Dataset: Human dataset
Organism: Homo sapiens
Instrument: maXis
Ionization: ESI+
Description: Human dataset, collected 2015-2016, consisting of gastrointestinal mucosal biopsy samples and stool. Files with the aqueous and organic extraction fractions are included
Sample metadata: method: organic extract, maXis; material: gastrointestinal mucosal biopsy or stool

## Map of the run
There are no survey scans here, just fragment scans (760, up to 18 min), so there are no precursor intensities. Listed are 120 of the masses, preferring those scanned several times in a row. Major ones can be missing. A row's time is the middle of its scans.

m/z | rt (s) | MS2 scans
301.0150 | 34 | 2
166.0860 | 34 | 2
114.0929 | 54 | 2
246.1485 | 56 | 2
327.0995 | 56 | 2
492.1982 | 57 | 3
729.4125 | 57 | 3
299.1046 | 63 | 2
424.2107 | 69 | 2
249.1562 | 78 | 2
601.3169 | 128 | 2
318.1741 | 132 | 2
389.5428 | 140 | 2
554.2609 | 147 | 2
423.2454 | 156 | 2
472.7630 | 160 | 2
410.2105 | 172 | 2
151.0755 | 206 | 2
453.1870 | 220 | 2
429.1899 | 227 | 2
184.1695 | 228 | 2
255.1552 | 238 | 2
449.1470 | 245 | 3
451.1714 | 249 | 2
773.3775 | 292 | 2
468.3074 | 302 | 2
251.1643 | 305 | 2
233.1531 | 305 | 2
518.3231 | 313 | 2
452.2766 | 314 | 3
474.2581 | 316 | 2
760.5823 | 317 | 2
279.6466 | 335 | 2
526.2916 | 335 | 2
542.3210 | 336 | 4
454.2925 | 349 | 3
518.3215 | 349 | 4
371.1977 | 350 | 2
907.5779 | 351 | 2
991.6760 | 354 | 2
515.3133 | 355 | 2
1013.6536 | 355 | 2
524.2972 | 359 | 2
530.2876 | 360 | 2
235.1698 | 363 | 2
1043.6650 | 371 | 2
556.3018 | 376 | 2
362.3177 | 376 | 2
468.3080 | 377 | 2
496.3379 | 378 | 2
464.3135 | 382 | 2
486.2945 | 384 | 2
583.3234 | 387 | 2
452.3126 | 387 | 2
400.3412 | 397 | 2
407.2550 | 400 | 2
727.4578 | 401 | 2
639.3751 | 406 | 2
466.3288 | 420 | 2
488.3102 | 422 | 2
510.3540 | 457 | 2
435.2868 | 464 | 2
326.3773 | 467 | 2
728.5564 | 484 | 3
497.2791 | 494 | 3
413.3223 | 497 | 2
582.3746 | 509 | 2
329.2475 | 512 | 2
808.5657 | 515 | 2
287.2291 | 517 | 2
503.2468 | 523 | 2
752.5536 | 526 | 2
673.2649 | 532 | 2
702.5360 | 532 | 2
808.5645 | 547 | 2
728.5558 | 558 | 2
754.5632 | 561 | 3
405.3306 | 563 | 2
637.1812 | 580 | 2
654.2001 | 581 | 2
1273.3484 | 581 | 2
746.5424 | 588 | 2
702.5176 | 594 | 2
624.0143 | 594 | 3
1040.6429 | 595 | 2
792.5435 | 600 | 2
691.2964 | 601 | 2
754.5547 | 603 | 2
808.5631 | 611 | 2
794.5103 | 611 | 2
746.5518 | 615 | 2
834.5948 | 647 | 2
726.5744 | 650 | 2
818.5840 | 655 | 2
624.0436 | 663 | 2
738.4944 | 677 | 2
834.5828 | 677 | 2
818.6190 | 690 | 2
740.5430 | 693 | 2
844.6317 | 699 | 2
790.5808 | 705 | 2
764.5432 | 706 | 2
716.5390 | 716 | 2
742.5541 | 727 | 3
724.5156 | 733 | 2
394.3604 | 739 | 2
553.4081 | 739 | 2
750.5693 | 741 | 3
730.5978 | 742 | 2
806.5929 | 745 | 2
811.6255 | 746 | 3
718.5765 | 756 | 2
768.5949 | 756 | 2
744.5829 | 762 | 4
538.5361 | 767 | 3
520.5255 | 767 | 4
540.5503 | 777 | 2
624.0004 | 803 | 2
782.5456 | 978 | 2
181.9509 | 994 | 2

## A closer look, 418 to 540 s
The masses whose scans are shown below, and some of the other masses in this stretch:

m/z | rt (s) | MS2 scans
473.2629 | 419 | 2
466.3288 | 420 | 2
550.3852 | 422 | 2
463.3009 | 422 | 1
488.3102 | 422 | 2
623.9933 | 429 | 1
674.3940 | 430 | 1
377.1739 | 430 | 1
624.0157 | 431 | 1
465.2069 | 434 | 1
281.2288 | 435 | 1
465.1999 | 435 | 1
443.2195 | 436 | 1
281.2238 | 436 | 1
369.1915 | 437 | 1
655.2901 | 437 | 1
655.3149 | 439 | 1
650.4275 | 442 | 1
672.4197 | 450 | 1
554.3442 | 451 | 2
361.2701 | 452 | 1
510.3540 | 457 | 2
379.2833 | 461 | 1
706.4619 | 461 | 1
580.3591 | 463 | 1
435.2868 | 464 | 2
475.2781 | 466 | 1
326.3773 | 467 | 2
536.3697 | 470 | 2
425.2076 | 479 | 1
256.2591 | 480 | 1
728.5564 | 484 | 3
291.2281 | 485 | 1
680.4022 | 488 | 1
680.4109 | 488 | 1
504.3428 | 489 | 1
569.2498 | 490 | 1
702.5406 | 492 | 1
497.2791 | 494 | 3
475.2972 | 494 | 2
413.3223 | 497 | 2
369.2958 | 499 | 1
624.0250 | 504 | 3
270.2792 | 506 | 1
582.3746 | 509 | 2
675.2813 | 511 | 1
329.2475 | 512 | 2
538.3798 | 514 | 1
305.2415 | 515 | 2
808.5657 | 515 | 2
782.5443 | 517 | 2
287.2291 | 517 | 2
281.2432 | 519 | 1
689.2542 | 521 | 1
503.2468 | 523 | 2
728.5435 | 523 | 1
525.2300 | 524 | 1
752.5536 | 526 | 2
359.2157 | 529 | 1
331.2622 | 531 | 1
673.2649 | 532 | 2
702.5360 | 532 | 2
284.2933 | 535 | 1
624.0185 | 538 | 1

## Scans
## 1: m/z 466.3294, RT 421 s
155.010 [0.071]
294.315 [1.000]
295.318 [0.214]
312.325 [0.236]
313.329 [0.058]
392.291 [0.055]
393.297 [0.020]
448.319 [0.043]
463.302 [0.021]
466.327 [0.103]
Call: Ion C23H49NO6P+, likely [M+H]+ of C23H48NO6P; structure open. Estimated probability 0.98. Likely class: Glycerophospholipids.
Possible structures for C23H48NO6P [M+H]+ (probability): CCCCCCCCC=CCCCCCCCCNCCOP(=O)(O)OCC(O)CO (in silico) (0.09) | something else (0.91)
Peaks: m/z 466.327 precursor | m/z 448.319 C23H47NO5P+ | m/z 392.291 C20H43NO4P+ | m/z 312.325 C20H42NO+ | m/z 294.315 C20H40N+ | m/z 155.010 C3H8O5P+

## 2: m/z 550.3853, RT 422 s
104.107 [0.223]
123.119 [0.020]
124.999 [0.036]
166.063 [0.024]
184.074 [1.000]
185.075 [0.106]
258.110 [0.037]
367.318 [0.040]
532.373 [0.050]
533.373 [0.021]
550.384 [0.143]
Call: LPC 20:1, C28H56NO7P, [M+H]+; lysophosphatidylcholine by its class-specific fragments.
Peaks: m/z 550.384 precursor | m/z 532.373 C28H55NO6P+ | m/z 184.074 C5H15NO4P+ | m/z 104.107 C5H14NO+

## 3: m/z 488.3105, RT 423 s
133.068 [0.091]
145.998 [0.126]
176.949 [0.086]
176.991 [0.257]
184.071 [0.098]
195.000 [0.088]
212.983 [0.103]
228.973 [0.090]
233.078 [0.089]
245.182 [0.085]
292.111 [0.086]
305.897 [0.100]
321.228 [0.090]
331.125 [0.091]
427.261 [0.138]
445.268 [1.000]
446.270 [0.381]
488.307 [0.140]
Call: Elutes with scan 1, and the two masses fit one molecule, C23H48NO6P, as [M+H]+ there and [M+Na]+ here. Likely the lipid LPE O-18:1 (C23H48NO6P, [M+Na]+). Estimated probability 0.76.
Peaks: m/z 488.307 precursor | m/z 445.268 C21H43NaO6P+ | m/z 176.991 C3H7NaO5P+ | m/z 145.998 C2H6NNaO3P+

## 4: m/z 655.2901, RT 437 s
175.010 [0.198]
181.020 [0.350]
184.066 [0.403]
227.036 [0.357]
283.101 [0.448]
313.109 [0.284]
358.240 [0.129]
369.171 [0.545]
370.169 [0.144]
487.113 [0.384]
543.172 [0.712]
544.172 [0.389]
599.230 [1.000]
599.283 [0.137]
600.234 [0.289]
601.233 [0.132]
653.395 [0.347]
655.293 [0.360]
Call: Losses from the precursor: C4H8 to 599.230.

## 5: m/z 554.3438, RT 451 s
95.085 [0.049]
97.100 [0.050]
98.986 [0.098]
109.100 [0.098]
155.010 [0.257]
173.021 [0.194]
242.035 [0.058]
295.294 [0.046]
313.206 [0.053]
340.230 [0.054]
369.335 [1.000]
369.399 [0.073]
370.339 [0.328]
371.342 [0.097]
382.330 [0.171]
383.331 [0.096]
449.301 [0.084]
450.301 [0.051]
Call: Likely the lipid LPS 20:0 (C26H52NO9P, [M+H]+). Estimated probability 0.73.
Peaks: m/z 449.301 C23H46O6P+ | m/z 382.330 C23H44NO3+ | m/z 369.335 C23H45O3+ | m/z 173.021 C3H10O6P+ | m/z 155.010 C3H8O5P+ | m/z 95.085 C7H11+

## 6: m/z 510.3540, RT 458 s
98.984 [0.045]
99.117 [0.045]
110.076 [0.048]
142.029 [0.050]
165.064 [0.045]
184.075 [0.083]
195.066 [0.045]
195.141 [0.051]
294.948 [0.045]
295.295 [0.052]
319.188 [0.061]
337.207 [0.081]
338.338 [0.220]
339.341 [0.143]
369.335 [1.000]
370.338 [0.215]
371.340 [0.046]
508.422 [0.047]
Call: Composition C25H53NO7P+; not identified further. Estimated probability 0.99. Likely class: Glycerophospholipids.
Peaks: m/z 369.335 C23H45O3+ | m/z 184.075 C12H10NO+ | m/z 99.117 C7H15+ | m/z 98.984 H4O4P+

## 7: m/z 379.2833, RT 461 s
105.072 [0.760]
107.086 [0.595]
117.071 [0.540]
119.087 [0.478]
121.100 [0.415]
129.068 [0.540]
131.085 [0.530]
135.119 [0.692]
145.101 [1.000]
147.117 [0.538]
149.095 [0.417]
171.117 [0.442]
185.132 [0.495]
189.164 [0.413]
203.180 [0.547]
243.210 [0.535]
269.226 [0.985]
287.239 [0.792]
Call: Ion C23H39O4+, likely [M+H]+ of C23H38O4; structure open.

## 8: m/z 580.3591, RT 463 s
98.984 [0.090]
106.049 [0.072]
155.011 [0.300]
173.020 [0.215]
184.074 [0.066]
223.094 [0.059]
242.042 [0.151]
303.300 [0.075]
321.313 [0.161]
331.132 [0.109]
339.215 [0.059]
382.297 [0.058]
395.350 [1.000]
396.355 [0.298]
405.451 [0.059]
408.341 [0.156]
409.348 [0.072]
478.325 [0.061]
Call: Likely the lipid LPS 22:1 (C28H54NO9P, [M+H]+). Estimated probability 0.76.
Peaks: m/z 395.350 C25H47O3+ | m/z 339.215 C19H31O5+ | m/z 321.313 C22H41O+ | m/z 242.042 C6H13NO7P+ | m/z 184.074 C5H15NO4P+ | m/z 173.020 C3H10O6P+ | m/z 155.011 C3H8O5P+ | m/z 106.049 C3H8NO3+ | m/z 98.984 H4O4P+

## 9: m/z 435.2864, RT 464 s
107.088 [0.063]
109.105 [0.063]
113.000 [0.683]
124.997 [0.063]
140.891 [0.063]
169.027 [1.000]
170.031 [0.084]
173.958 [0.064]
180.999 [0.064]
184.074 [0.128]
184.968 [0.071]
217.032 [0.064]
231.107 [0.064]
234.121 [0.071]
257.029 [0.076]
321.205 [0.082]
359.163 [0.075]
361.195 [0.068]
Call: Tentative composition C22H44O6P+. Estimated probability 0.61.
Peaks: m/z 169.027 C4H10O5P+ | m/z 113.000 CH6O4P+

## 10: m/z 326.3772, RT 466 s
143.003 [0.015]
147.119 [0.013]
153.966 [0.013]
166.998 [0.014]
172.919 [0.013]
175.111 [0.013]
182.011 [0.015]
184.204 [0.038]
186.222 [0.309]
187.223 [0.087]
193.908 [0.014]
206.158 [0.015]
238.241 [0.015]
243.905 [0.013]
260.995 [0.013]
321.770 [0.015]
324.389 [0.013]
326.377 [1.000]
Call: Tentatively Didecyl-dimethylammonium, CCCCCCCCCC[N+](C)(C)CCCCCCCCCC or a related isomer (C22H48N, [M]+). Estimated probability 0.58. Likely class: Organonitrogen compounds.
Peaks: m/z 326.377 precursor | m/z 186.222 C12H28N+

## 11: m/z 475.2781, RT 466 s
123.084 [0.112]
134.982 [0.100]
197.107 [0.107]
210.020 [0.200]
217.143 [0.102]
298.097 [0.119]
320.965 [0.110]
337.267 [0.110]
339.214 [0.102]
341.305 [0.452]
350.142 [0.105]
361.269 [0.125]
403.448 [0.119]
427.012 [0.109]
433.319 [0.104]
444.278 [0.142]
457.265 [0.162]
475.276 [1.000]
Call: Composition C22H45NaO7P+; not identified further. This scan alone may not settle the call.

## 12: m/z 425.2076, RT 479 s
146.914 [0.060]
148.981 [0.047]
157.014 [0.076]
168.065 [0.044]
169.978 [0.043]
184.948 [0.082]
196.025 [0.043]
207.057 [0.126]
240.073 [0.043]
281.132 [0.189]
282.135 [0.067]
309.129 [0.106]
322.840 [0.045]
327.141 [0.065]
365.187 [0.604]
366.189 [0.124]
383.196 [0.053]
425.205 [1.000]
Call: Losses from the precursor: C2H4O2 to 365.187. Small ions: 168.065 C8H10NO3+, 157.014 C6H5O5+.

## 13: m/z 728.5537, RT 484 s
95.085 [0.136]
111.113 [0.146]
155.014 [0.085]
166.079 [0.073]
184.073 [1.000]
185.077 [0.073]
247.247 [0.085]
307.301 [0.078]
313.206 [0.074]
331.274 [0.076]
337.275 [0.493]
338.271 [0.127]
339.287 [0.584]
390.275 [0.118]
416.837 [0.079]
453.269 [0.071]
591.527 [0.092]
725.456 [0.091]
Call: Tentative composition C41H79NO7P+. Estimated probability 0.86. Likely class: Glycerophospholipids. This scan alone may not settle the call.
Peaks: m/z 390.275 C20H41NO4P+ | m/z 337.275 C21H37O3+ | m/z 184.073 C5H15NO4P+ | m/z 95.085 C7H11+

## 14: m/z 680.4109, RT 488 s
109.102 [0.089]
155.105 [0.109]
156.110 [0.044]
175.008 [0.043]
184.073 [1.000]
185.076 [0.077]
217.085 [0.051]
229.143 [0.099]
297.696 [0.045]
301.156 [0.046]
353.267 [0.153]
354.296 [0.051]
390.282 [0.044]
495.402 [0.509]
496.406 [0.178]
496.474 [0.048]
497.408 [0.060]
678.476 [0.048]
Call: Tentatively the lipid PS 27:1;O (C33H62NO11P, [M+H]+). Estimated probability 0.61.
Peaks: m/z 496.474 C31H62NO3+ | m/z 495.402 C30H55O5+ | m/z 353.267 C21H37O4+ | m/z 301.156 C15H26O4P+ | m/z 229.143 C12H21O4+ | m/z 217.085 C13H13O3+ | m/z 184.073 C5H15NO4P+ | m/z 109.102 C8H13+

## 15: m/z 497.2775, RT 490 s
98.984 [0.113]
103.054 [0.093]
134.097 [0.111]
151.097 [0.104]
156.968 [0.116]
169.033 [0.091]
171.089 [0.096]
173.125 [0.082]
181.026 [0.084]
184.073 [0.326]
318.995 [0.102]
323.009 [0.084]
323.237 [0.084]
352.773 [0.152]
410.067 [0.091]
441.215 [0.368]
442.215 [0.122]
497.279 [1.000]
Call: Losses from the precursor: C4H8 to 441.215. Small ions: 134.097 C9H12N+, 103.054 C8H7+.

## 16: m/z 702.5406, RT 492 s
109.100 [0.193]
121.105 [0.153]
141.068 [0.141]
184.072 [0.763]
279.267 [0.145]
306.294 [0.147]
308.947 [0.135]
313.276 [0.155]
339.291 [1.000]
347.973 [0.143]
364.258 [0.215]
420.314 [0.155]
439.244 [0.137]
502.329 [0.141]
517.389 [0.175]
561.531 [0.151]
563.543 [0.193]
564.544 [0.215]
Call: Tentative composition C39H77NO7P+.

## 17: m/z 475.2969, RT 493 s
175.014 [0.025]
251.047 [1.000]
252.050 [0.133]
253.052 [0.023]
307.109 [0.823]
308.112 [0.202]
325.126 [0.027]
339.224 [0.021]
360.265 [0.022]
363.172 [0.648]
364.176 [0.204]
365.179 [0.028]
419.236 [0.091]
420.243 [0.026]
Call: Ion C28H44O4P+, likely [M+H]+ of C28H43O4P; structure open. Estimated probability 0.89.
Peaks: m/z 419.236 C24H36O4P+ | m/z 363.172 C20H28O4P+ | m/z 307.109 C16H20O4P+ | m/z 251.047 C12H12O4P+

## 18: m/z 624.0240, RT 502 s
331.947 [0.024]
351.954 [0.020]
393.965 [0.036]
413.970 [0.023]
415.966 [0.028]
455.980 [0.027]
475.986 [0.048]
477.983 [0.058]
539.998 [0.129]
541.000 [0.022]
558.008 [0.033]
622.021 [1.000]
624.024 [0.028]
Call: Likely inorganic or metal-containing ion. This scan alone may not settle the call. Estimated probability 0.62.

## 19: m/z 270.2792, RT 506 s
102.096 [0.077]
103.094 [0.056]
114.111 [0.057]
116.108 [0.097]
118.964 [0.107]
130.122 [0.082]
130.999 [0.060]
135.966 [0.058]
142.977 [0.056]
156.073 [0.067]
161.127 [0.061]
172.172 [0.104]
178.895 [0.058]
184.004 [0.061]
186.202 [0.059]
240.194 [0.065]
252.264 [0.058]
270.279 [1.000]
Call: Tentative composition C17H36NO+.

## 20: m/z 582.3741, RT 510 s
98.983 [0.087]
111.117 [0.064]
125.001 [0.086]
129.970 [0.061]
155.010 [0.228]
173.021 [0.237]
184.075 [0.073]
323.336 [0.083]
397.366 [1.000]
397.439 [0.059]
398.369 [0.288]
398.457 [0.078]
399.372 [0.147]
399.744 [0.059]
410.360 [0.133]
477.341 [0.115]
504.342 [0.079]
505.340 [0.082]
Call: Tentatively the lipid LPS 22:0 (C28H56NO9P, [M+H]+). Estimated probability 0.53.
Peaks: m/z 504.342 C26H51NO6P+ | m/z 397.439 C27H57O+ | m/z 397.366 C25H49O3+ | m/z 184.075 C12H10NO+ | m/z 173.021 C3H10O6P+ | m/z 155.010 C3H8O5P+ | m/z 111.117 C8H15+ | m/z 98.983 H4O4P+

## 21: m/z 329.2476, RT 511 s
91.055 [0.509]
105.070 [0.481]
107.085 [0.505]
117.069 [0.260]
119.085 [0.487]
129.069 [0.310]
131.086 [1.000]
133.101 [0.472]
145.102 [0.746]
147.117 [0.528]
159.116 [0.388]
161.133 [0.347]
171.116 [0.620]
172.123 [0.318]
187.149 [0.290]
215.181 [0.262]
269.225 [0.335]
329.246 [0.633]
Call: Composition C22H33O2+; not identified further. Estimated probability 1.00.
Peaks: m/z 329.246 precursor | m/z 269.225 C20H29+ | m/z 171.116 C13H15+ | m/z 161.133 C12H17+ | m/z 159.116 C12H15+ | m/z 147.117 C11H15+ | m/z 133.101 C10H13+ | m/z 131.086 C10H11+ | m/z 119.085 C9H11+ | m/z 117.069 C9H9+ | m/z 107.085 C8H11+ | m/z 105.070 C8H9+ | m/z 91.055 C7H7+

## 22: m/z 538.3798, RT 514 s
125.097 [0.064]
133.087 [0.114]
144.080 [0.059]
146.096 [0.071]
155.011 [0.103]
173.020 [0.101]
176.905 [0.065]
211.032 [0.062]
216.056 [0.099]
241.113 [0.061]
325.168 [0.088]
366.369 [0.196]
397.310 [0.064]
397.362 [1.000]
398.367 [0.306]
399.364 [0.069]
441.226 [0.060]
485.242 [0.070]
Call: Losses from the precursor: C2H8NO4P to 397.362. Small ions: 146.096 C10H12N+, 144.080 C10H10N+, 125.097 C8H13O+.

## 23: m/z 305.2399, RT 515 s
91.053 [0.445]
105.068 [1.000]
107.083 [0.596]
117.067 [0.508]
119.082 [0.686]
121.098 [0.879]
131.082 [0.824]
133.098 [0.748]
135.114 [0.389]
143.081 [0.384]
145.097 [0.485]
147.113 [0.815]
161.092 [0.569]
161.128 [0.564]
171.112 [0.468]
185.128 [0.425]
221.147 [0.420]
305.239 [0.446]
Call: Not annotated.

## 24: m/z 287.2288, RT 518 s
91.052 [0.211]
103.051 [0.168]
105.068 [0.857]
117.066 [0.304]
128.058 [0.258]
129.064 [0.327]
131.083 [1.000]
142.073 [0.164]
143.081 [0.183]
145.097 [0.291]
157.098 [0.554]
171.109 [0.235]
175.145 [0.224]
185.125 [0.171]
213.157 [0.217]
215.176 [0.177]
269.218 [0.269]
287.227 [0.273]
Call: Losses from the precursor: H2O to 269.218.

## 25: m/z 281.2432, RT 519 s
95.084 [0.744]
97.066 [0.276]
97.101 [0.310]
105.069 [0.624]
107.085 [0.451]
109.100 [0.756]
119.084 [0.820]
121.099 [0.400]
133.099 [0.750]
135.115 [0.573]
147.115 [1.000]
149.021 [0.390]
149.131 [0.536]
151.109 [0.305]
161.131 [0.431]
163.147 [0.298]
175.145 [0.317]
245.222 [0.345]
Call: Losses from the precursor: 2 H2O to 245.222.

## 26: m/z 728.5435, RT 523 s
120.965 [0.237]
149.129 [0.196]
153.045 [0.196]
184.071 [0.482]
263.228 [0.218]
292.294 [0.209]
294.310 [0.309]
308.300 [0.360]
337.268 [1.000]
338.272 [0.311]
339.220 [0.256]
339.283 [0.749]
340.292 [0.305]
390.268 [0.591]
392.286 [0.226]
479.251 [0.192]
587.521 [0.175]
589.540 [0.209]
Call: Small ions: 149.129 C6H17N2O2+.

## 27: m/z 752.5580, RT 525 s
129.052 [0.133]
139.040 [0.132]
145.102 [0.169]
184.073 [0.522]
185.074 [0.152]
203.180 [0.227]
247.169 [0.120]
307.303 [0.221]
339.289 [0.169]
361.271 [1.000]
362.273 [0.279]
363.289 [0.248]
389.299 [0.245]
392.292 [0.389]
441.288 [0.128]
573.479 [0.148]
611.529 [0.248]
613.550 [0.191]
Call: Composition C43H79NO7P+; not identified further.

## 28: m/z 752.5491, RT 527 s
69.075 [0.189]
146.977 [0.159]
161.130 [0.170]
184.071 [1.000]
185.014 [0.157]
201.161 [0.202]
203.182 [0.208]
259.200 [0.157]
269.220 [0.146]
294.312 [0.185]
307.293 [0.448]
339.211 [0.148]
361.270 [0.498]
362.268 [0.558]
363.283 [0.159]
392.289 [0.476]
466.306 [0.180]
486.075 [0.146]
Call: No annotation.

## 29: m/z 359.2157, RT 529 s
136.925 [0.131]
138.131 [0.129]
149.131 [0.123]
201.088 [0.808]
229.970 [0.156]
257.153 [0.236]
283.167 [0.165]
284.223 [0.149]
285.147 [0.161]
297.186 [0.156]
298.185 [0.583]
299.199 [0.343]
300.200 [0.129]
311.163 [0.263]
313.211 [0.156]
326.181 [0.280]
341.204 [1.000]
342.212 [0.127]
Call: Losses from the precursor: H2O to 341.204, CH2O2 to 313.211.

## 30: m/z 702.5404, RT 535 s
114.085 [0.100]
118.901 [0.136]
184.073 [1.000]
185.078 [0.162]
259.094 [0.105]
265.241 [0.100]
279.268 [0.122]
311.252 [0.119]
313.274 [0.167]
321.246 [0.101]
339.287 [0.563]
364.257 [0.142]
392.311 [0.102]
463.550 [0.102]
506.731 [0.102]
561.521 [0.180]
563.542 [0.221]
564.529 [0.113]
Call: Tentative composition C39H77NO7P+. Estimated probability 0.66. Likely class: Glycerophospholipids.
Peaks: m/z 563.542 C37H71O3+ | m/z 321.246 C23H31N+• | m/z 313.274 C19H37O3+ | m/z 279.268 C19H35O+ | m/z 259.094 C8H20O7P+ | m/z 184.073 C5H15NO4P+

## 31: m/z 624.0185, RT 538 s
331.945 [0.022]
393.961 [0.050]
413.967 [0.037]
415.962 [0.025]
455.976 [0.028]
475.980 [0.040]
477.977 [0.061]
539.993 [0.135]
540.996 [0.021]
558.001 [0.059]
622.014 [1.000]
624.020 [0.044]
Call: Likely inorganic or metal-containing ion. Estimated probability 0.80.

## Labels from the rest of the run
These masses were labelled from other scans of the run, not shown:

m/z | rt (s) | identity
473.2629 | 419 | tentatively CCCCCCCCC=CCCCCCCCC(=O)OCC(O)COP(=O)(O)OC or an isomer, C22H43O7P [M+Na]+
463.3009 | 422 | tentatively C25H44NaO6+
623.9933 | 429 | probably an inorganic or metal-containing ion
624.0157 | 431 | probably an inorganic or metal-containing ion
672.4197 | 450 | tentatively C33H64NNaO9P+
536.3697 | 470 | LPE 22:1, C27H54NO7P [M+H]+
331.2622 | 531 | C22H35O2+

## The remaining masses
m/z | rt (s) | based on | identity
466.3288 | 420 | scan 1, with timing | probably [M+H]+ of the molecule that gives 488.3102 (likely LPE O-18:1)
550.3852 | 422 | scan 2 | LPC 20:1, C28H56NO7P [M+H]+
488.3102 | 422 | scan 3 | likely LPE O-18:1, C23H48NO6P [M+Na]+
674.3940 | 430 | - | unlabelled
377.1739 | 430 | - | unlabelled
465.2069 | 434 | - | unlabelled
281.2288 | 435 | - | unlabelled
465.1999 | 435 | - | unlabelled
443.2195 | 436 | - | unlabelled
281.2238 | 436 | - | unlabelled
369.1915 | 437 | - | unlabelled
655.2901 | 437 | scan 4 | unlabelled
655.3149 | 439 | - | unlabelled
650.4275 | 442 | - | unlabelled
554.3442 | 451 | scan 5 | likely LPS 20:0, C26H52NO9P [M+H]+
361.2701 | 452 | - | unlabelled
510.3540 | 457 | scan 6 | C25H53NO7P+
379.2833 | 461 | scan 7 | probably C23H38O4 [M+H]+
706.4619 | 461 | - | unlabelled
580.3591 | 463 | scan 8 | likely LPS 22:1, C28H54NO9P [M+H]+
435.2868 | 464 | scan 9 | tentatively C22H44O6P+
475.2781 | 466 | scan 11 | probably C22H45NaO7P+
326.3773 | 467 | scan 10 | tentatively Didecyl-dimethylammonium or an isomer, C22H48N [M]+, usually a lab contaminant
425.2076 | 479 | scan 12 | unlabelled
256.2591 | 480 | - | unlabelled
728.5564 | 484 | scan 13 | tentatively C41H79NO7P+
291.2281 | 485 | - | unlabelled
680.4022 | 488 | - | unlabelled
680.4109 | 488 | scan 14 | tentatively PS 27:1;O, C33H62NO11P [M+H]+
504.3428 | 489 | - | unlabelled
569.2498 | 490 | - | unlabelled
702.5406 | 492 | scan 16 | tentatively C39H77NO7P+
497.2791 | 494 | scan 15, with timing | probably [M+Na]+ of the molecule that gives 475.2972 (C28H43O4P)
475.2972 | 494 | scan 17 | probably C28H43O4P [M+H]+
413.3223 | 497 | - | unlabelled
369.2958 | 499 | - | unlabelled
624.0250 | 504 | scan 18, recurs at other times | probably an inorganic or metal-containing ion (perhaps background, or a peak's tail)
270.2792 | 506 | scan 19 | tentatively C17H36NO+
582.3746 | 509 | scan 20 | tentatively LPS 22:0, C28H56NO9P [M+H]+
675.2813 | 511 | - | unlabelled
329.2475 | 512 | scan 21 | C22H33O2+
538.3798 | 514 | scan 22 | unlabelled
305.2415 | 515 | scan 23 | unlabelled
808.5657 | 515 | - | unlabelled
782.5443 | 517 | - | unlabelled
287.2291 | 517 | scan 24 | unlabelled
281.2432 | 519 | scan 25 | unlabelled
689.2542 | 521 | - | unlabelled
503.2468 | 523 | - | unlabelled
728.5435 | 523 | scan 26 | unlabelled
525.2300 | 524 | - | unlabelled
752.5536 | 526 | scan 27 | probably C43H79NO7P+
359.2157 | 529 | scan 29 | unlabelled
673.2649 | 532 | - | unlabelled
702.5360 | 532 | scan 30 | tentatively C39H77NO7P+
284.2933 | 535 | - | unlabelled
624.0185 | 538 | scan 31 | probably an inorganic or metal-containing ion

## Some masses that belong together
- At 422 s, 2 masses probably come from one molecule, likely LPE O-18:1 (C23H48NO6P): 488.3102 [M+Na]+ and 466.3288 [M+H]+.
- At 494 s, 2 masses probably come from one molecule, C28H43O4P: 475.2972 [M+H]+ and 497.2791 [M+Na]+.